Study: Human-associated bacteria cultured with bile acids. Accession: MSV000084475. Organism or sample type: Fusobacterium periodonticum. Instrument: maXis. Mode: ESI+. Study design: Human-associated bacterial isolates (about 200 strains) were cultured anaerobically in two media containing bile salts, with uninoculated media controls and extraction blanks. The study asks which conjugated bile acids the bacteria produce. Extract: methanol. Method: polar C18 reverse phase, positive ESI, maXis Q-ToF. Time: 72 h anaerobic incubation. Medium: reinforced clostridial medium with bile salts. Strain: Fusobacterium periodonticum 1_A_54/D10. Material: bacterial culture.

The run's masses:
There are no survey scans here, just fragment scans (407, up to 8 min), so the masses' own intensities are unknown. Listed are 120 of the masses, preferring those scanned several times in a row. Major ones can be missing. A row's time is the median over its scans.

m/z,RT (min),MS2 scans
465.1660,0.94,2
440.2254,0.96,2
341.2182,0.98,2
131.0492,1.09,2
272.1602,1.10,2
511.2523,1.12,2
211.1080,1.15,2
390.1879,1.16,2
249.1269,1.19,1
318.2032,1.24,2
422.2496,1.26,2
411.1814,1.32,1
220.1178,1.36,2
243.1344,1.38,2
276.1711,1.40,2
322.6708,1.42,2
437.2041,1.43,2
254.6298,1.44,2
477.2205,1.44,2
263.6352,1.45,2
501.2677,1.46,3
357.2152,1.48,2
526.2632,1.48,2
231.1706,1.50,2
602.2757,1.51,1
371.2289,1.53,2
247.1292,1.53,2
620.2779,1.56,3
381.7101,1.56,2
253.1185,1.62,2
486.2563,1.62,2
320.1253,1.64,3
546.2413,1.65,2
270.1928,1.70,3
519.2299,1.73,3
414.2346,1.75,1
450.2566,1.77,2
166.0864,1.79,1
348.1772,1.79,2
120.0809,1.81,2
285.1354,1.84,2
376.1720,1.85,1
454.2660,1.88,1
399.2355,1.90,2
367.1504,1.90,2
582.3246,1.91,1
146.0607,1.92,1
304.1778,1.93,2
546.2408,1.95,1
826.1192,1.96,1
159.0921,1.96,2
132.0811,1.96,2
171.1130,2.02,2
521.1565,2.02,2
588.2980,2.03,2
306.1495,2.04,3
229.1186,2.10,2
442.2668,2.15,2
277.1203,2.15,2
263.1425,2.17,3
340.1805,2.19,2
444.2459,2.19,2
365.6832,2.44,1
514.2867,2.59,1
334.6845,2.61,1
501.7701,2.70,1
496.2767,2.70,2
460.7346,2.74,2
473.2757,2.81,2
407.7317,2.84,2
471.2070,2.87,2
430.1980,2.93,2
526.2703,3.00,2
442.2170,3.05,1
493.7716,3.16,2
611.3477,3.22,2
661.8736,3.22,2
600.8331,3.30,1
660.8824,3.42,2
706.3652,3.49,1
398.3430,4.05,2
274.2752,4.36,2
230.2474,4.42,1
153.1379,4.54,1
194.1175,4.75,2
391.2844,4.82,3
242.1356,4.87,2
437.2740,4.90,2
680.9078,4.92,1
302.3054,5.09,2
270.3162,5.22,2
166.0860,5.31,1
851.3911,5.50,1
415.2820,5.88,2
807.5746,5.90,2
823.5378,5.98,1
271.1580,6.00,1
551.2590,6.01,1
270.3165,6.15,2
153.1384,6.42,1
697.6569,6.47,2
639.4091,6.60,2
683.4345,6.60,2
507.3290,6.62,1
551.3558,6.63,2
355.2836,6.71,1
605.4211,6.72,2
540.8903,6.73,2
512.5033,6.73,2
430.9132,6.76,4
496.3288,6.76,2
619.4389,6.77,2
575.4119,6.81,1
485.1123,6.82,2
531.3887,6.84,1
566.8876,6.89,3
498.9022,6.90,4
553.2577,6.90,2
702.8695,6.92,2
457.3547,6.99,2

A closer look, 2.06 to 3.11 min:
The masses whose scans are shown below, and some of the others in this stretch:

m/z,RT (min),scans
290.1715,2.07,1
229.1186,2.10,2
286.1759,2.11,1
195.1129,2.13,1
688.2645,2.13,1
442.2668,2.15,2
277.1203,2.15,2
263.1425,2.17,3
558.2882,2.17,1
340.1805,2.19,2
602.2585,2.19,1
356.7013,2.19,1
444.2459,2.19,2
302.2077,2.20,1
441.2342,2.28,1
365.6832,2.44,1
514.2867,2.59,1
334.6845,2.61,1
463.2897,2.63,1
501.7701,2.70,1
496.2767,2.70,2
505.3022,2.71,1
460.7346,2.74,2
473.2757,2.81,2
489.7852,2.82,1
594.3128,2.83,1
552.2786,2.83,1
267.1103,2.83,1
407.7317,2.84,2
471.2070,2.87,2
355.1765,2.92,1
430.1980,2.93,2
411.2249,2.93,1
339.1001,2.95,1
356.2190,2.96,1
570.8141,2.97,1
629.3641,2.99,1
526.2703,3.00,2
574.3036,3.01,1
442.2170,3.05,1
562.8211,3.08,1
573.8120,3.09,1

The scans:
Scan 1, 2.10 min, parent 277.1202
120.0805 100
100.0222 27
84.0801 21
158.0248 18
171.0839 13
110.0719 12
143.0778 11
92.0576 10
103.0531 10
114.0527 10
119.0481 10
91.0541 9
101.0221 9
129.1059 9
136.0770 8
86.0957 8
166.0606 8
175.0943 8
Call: Likely formula C14H16N2O4 ([M+H]+, ion C14H17N2O4+). This scan alone may not settle the call. Confidence 0.78.
Assigned peaks:
  84.0801: C5H10N+
  86.0957: C5H12N+
  91.0541: C7H7+
  120.0805: C8H10N+

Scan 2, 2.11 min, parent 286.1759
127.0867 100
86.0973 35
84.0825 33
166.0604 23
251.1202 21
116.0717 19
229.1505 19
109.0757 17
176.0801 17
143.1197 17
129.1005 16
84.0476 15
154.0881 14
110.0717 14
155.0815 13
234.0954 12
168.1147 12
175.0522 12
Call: Tentative composition C13H24N3O4+.

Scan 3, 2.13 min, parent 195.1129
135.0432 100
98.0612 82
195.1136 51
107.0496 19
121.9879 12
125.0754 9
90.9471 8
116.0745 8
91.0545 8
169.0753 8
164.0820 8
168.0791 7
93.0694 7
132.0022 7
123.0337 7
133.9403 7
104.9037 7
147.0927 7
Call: Ion formula C10H15N2O2+; adduct and structure open. This scan alone may not settle the call. Confidence 0.96.
Assigned peaks:
  91.0545: C7H7+
  93.0694: C7H9+
  107.0496: C7H7O+ (C3H8N2O lost)
  135.0432: C8H7O2+ (C2H8N2 lost)
  195.1136: C10H15N2O2+ precursor

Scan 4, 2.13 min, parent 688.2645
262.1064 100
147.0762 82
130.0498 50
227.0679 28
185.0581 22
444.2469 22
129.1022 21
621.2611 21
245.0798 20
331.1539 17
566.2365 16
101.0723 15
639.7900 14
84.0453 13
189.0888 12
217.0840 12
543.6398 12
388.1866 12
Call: Low-mass fragments fit 147.0762 C5H11N2O3+, 130.0498 C5H8NO3+, 84.0453 C4H6NO+. Formula: undetermined. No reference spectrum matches.

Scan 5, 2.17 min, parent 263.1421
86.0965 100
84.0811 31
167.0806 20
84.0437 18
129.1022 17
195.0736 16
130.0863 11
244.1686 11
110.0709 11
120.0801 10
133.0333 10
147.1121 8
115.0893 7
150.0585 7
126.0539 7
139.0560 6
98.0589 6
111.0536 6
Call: Likely formula C11H22N2O3S ([M+H]+, ion C11H23N2O3S+). Confidence 0.94. Class: Carboxylic acids and derivatives.
Assigned peaks:
  84.0437: C4H6NO+
  84.0811: C5H10N+
  86.0965: C5H12N+
  120.0801: C8H10N+
  126.0539: C6H8NO2+
  129.1022: C6H13N2O+
  130.0863: C6H12NO2+
  147.1121: C6H15N2O2+
  150.0585: C5H12NO2S+
  167.0806: C8H11N2O2+
Possible structures for C11H22N2O3S [M+H]+ (probability):
  17% Leu-met, CSCCC(NC(=O)C(N)CC(C)C)C(=O)O
  6% H-Ile-Met-OH, CCC(C)C(N)C(=O)NC(CCSC)C(=O)O
  77% something else

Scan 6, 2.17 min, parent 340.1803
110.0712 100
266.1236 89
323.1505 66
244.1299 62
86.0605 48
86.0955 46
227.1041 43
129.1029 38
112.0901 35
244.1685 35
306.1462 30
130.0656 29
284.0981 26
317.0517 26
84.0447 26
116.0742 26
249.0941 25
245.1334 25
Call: Low-mass fragments fit 130.0656 C9H8N+, 129.1029 C6H13N2O+, 86.0955 C5H12N+, 86.0605 C4H8NO+, 84.0447 C4H6NO+. Formula: undetermined. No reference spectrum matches.

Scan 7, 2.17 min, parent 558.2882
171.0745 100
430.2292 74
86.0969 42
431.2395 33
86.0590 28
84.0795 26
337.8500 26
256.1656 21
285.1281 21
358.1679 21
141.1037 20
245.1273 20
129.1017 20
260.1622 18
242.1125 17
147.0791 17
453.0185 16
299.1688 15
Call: Likely formula C23H39N7O9 ([M+H]+, ion C23H40N7O9+). Confidence 0.91. Class: Carboxylic acids and derivatives. This scan alone may not settle the call.
Assigned peaks:
  86.0969: C5H12N+
  129.1017: C6H13N2O+
  147.0791: C8H9N3+•
  171.0745: C5H9N5O2+•
  242.1125: C10H16N3O4+
  256.1656: C12H22N3O3+
  260.1622: C12H18N7+
  358.1679: C9H24N7O8+
  430.2292: C18H32N5O7+

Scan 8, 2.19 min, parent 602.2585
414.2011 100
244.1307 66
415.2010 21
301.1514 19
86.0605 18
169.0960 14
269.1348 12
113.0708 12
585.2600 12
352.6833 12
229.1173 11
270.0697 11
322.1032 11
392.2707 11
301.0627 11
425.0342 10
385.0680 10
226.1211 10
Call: Low-mass fragments fit 113.0708 C5H9N2O+, 86.0605 C4H8NO+. Formula: undetermined. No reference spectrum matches.

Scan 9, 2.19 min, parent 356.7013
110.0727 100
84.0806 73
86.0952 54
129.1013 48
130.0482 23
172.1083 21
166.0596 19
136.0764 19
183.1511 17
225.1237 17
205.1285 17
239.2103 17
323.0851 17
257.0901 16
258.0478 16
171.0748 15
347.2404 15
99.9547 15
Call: Low-mass fragments fit 136.0764 C8H10NO+, 84.0806 C5H10N+. Formula: undetermined. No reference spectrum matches.

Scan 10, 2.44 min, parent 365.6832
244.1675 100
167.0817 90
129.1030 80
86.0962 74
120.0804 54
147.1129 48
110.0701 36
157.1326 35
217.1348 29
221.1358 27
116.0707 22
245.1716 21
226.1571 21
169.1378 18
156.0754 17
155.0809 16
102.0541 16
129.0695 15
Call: Low-mass fragments fit 129.1030 C6H13N2O+, 129.0695 C10H9+, 120.0804 C8H10N+, 116.0707 C5H10NO2+, 102.0541 C4H8NO2+, 86.0962 C5H12N+. Formula: undetermined. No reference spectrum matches.

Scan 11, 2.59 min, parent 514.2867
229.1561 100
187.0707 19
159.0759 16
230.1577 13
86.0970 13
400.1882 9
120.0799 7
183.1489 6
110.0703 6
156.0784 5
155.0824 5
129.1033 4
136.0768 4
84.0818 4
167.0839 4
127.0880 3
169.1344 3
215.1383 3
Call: Likely formula C23H39N5O8 ([M+H]+, ion C23H40N5O8+). Confidence 0.89.
Assigned peaks:
  86.0970: C5H12N+
  110.0703: C5H8N3+
  120.0799: C8H10N+
  155.0824: C7H11N2O2+
  159.0759: C6H11N2O3+
  183.1489: C10H19N2O+
  187.0707: C7H11N2O4+
  229.1561: C14H19N3+•
  400.1882: C21H26N3O5+

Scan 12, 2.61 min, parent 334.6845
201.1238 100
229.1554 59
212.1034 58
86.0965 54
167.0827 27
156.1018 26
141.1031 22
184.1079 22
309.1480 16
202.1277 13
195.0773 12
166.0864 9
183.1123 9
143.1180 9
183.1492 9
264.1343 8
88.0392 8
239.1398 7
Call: Low-mass fragments fit 88.0392 C3H6NO2+, 86.0965 C5H12N+. Formula: undetermined. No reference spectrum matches.

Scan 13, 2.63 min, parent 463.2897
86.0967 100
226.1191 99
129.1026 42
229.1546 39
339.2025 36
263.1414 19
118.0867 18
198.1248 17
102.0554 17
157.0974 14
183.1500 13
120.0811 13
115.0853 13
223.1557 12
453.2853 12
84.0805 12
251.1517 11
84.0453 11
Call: Low-mass fragments fit 129.1026 C6H13N2O+, 120.0811 C8H10N+, 118.0867 C5H12NO2+, 102.0554 C4H8NO2+, 86.0967 C5H12N+, 84.0805 C5H10N+, 84.0453 C4H6NO+. Formula: undetermined. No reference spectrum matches.

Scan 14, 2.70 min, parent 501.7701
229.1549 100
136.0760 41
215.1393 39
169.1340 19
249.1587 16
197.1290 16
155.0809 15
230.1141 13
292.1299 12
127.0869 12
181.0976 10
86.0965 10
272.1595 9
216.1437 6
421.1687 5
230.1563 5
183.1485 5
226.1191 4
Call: Low-mass fragments fit 169.1340 C9H17N2O+, 136.0760 C8H10NO+, 127.0869 C6H11N2O+, 86.0965 C5H12N+. Formula: undetermined. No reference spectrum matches.

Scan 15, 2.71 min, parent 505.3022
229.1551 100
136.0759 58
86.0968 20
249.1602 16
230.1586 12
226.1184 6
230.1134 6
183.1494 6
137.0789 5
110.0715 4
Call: [M+H]+ of C26H40N4O6; a weak lead is CCC(C)C(NC(=O)C1CCCN1C(=O)C(NC(=O)C(N)Cc1ccc(O)cc1)C(C)CC)C(=O)O or something close to it. Confidence 0.53.
Assigned peaks:
  86.0968: C5H12N+
  136.0759: C8H10NO+
  183.1494: C10H19N2O+
  226.1184: C10H16N3O3+
  229.1551: C11H21N2O3+
  230.1134: C9H16N3O4+
  249.1602: C14H21N2O2+
Possible structures for C26H40N4O6 [M+H]+ (probability):
  38% CCC(C)C(NC(=O)C1CCCN1C(=O)C(NC(=O)C(N)Cc1ccc(O)cc1)C(C)CC)C(=O)O
  3% CCC(C)C(NC(=O)C1CCCN1C(=O)C(CC(C)C)NC(=O)C(N)Cc1ccc(O)cc1)C(=O)O (in silico)
  3% CCC(C)C(NC(=O)C(N)Cc1ccc(O)cc1)C(=O)N1CCCC1C(=O)NC(CC(C)C)C(=O)O (in silico)
  56% something else

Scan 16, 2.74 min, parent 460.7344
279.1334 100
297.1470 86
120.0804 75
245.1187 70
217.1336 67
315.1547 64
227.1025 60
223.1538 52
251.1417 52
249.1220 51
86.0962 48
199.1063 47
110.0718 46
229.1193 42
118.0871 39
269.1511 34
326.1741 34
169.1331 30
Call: Low-mass fragments fit 120.0804 C8H10N+, 118.0871 C5H12NO2+, 86.0962 C5H12N+. Formula: undetermined. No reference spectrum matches.

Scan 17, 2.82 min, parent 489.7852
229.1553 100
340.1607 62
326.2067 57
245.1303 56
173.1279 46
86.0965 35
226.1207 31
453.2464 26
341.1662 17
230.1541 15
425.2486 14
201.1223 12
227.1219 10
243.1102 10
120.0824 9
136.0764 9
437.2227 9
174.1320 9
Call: Low-mass fragments fit 136.0764 C8H10NO+, 86.0965 C5H12N+. Formula: undetermined. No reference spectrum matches.

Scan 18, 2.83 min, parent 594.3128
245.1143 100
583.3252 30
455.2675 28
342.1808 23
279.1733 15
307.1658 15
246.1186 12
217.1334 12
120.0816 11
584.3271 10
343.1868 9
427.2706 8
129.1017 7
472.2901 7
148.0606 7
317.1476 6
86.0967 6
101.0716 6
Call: Low-mass fragments fit 120.0816 C8H10N+, 101.0716 C4H9N2O+, 86.0967 C5H12N+. Formula: undetermined. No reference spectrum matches.

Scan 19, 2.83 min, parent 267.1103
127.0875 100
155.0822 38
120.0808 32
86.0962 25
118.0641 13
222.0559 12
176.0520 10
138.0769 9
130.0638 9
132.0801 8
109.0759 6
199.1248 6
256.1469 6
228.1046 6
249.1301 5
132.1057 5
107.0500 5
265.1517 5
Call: Tentative composition C11H15N4O4+. This scan alone may not settle the call. Confidence 0.73.
Assigned peaks:
  86.0962: C5H12N+
  107.0500: C7H7O+
  109.0759: C6H9N2+
  120.0808: C8H10N+
  127.0875: C6H11N2O+
  132.0801: C9H10N+
  155.0822: C7H11N2O2+

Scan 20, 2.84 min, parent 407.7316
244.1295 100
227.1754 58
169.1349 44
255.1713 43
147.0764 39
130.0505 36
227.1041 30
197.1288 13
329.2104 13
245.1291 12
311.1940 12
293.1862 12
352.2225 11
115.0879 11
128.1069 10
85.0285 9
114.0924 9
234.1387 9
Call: Low-mass fragments fit 147.0764 C5H11N2O3+, 130.0505 C5H8NO3+, 85.0285 C4H5O2+. Formula: undetermined. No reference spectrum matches.

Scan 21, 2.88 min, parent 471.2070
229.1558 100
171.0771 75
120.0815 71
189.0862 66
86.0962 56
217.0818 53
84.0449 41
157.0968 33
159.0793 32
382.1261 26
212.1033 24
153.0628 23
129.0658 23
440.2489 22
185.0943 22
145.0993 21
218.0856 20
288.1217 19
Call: Low-mass fragments fit 129.0658 C5H9N2O2+, 120.0815 C8H10N+, 86.0962 C5H12N+, 84.0449 C4H6NO+. Formula: undetermined. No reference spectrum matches.

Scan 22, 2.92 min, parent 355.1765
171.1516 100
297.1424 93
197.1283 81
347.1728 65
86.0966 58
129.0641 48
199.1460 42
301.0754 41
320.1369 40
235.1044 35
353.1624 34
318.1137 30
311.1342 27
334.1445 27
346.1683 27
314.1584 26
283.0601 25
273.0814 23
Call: Tentative composition C19H23N4O3+. This scan alone may not settle the call. Much of the strong signal is not assigned to this ion.

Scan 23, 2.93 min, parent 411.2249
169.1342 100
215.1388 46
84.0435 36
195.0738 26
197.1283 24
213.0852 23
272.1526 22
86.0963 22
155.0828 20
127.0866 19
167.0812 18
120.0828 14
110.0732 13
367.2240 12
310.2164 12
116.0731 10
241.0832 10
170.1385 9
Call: Tentative composition C19H31N4O6+. Confidence 0.55.
Assigned peaks:
  84.0435: C4H6NO+
  86.0963: C5H12N+
  127.0866: C6H11N2O+
  167.0812: C8H11N2O2+
  169.1342: C9H17N2O+
  197.1283: C10H17N2O2+
  215.1388: C10H19N2O3+
  241.0832: C10H13N2O5+
  272.1526: C16H20N2O2+•

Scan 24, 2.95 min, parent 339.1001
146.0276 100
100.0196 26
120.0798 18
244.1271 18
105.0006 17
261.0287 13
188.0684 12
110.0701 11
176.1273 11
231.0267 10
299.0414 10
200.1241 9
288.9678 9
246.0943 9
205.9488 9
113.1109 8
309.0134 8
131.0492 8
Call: Likely formula C15H18N2O5S ([M+H]+, ion C15H19N2O5S+). This scan alone may not settle the call. Confidence 0.79.
Assigned peaks:
  105.0006: C3H5O2S+
  120.0798: C8H10N+
  131.0492: C9H7O+
  146.0276: C5H8NO2S+
  246.0943: C14H16NOS+ (CH3NO4 lost)

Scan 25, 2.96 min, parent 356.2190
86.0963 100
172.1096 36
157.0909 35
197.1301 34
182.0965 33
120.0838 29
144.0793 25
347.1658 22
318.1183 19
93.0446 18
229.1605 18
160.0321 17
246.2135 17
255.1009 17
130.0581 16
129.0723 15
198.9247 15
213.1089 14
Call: Tentative composition C17H30N3O5+. This scan alone may not settle the call. Much of the strong signal is not assigned to this ion.

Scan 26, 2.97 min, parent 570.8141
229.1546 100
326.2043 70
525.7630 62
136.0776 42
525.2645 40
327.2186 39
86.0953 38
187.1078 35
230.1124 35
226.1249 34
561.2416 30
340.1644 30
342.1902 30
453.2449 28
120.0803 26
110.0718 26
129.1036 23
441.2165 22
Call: Low-mass fragments fit 120.0803 C8H10N+. Formula: undetermined. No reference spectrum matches.

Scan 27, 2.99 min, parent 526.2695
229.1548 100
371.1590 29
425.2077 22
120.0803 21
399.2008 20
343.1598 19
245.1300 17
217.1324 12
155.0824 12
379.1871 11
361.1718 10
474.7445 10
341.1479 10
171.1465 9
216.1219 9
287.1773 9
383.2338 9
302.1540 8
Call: Low-mass fragments fit 120.0803 C8H10N+. Formula: undetermined. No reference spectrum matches.

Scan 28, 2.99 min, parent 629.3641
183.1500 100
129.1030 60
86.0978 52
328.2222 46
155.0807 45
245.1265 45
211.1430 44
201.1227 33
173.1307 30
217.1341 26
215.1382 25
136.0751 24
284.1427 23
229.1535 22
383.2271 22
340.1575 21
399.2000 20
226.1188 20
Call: Tentative composition C32H49N6O7+. This scan alone may not settle the call. Confidence 0.78.
Assigned peaks:
  129.1030: C6H13N2O+
  136.0751: C8H10NO+
  155.0807: C7H11N2O2+
  183.1500: C10H19N2O+
  201.1227: C9H17N2O3+
  215.1382: C10H19N2O3+
  217.1341: C13H17N2O+
  226.1188: C10H16N3O3+
  284.1427: C21H18N+
  328.2222: C16H30N3O4+
Possible structures for C32H48N6O7 [M+H]+ (probability):
  10% CCC(C)C(NC(=O)C1CCCN1C(=O)C(Cc1ccccc1)NC(=O)C1CCCN1C(=O)CN)C(=O)NC(C(=O)O)C(C)C
  4% CCC(C)C(NC(=O)C(NC(=O)C1CCCN1C(=O)C(Cc1ccccc1)NC(=O)C1CCCN1C(=O)CN)C(C)C)C(=O)O
  86% something else

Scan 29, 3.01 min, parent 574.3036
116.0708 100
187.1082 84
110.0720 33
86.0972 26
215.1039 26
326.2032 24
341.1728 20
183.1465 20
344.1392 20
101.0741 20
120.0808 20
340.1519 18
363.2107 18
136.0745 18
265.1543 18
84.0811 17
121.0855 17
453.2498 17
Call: Low-mass fragments fit 121.0855 C5H13O3+, 120.0808 C8H10N+, 116.0708 C5H10NO2+, 86.0972 C5H12N+, 84.0811 C5H10N+. Formula: undetermined. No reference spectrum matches.

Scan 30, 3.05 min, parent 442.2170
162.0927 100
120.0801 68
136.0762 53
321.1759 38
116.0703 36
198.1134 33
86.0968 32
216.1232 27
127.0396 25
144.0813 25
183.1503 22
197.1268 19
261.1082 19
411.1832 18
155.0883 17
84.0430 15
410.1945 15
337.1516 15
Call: Low-mass fragments fit 144.0813 C10H10N+, 136.0762 C8H10NO+, 127.0396 C6H7O3+, 120.0801 C8H10N+, 116.0703 C5H10NO2+, 86.0968 C5H12N+. Formula: undetermined. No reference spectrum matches.

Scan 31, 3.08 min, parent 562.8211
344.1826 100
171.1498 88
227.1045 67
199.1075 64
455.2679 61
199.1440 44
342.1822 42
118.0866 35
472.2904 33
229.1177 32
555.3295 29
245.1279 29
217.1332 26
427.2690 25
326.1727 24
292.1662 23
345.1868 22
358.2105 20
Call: Low-mass fragments fit 171.1498 C9H19N2O+, 118.0866 C5H12NO2+. Formula: undetermined. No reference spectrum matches.

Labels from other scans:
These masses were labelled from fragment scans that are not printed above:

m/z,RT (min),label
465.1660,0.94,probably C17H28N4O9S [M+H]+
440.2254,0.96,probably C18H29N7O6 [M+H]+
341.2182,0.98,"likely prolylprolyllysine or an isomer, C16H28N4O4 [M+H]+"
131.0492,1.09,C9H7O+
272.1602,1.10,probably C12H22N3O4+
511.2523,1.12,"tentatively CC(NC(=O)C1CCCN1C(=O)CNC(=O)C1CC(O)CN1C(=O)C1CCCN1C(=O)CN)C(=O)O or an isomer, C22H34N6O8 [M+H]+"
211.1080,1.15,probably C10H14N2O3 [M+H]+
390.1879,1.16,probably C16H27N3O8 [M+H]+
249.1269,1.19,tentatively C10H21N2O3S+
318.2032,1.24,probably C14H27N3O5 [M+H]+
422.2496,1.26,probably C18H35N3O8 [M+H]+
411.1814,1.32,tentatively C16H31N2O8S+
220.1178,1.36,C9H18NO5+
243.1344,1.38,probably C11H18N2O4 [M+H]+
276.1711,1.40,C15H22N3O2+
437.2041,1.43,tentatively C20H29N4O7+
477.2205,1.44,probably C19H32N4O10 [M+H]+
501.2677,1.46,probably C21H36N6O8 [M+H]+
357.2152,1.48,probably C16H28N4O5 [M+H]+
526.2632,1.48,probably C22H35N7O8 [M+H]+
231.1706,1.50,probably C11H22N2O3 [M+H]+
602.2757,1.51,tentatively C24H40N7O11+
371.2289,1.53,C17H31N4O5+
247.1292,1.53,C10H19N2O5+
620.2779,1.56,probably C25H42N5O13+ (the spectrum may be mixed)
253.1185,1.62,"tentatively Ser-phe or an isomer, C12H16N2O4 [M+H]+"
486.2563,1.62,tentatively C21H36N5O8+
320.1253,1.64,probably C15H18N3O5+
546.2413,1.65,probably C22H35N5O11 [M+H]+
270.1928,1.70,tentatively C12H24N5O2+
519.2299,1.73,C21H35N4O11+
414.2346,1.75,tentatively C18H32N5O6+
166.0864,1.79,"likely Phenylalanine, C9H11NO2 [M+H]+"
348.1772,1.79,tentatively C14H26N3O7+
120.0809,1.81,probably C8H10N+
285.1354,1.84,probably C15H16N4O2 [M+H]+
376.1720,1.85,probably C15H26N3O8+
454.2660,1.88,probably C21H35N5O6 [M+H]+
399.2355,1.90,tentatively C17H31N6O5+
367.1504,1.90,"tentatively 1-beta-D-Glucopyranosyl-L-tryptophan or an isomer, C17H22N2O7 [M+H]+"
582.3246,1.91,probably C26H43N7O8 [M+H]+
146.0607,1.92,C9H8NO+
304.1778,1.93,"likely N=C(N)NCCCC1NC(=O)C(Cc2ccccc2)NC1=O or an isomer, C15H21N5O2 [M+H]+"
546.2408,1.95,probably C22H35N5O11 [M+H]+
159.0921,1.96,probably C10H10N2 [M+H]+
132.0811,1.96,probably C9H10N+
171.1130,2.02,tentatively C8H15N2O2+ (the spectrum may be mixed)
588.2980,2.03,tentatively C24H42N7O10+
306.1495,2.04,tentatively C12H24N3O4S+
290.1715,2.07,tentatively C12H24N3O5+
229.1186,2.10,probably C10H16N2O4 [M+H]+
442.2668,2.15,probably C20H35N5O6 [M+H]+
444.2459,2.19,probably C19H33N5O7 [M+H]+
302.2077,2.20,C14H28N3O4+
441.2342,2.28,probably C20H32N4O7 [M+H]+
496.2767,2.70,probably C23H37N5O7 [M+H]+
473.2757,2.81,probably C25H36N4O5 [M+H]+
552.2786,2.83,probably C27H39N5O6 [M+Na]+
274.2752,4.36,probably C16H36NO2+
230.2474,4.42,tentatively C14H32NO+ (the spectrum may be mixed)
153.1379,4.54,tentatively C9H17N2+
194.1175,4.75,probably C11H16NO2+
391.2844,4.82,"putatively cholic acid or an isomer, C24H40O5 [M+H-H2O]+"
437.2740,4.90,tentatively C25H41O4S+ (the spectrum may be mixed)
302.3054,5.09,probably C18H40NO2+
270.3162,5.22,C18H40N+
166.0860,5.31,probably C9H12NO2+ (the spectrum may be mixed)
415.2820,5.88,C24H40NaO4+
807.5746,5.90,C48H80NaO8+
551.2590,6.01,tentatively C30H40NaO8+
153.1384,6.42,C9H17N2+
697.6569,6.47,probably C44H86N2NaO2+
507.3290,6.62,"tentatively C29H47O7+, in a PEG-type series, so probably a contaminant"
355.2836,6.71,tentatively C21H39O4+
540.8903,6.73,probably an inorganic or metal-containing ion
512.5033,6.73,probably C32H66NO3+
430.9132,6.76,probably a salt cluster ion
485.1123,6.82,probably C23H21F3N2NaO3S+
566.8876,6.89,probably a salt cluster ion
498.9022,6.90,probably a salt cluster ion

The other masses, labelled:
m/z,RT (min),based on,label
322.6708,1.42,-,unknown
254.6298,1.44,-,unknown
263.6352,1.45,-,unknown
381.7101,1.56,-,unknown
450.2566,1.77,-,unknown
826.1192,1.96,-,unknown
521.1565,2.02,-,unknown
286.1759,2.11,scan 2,tentatively C13H24N3O4+
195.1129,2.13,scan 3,probably C10H15N2O2+
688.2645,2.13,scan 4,unknown
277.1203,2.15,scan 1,probably C14H16N2O4 [M+H]+
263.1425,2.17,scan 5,probably C11H22N2O3S [M+H]+
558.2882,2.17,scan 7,probably C23H39N7O9 [M+H]+
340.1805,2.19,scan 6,unknown
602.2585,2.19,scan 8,unknown
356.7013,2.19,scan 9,unknown
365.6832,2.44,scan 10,unknown
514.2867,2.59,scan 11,probably C23H39N5O8 [M+H]+
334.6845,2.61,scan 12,unknown
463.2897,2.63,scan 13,unknown
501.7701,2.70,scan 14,unknown
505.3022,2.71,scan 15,"tentatively CCC(C)C(NC(=O)C1CCCN1C(=O)C(NC(=O)C(N)Cc1ccc(O)cc1)C(C)CC)C(=O)O or an isomer, C26H40N4O6 [M+H]+"
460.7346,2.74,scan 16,unknown
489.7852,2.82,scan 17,unknown
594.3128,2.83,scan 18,unknown
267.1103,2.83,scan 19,tentatively C11H15N4O4+
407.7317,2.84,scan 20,unknown
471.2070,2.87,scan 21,unknown
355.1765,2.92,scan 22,tentatively C19H23N4O3+ (the spectrum may be mixed)
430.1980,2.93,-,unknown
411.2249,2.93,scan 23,tentatively C19H31N4O6+
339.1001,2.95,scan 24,probably C15H18N2O5S [M+H]+
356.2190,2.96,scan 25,tentatively C17H30N3O5+ (the spectrum may be mixed)
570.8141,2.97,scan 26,unknown
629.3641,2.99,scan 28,tentatively C32H49N6O7+
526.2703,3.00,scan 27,unknown
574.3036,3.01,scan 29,unknown
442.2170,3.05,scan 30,unknown
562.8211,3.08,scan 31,unknown
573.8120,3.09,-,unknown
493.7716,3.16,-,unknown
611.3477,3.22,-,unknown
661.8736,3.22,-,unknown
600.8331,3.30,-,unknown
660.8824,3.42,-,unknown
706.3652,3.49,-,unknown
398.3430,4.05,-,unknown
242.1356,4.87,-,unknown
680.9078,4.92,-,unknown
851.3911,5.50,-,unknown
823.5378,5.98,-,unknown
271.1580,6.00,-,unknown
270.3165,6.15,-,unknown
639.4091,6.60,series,"probably a PEG-type polymer or detergent, one of a series with steps of C2H4O"
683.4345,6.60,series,"probably a PEG-type polymer or detergent, one of a series with steps of C2H4O"
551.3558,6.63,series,"probably a PEG-type polymer or detergent, one of a series with steps of C2H4O"
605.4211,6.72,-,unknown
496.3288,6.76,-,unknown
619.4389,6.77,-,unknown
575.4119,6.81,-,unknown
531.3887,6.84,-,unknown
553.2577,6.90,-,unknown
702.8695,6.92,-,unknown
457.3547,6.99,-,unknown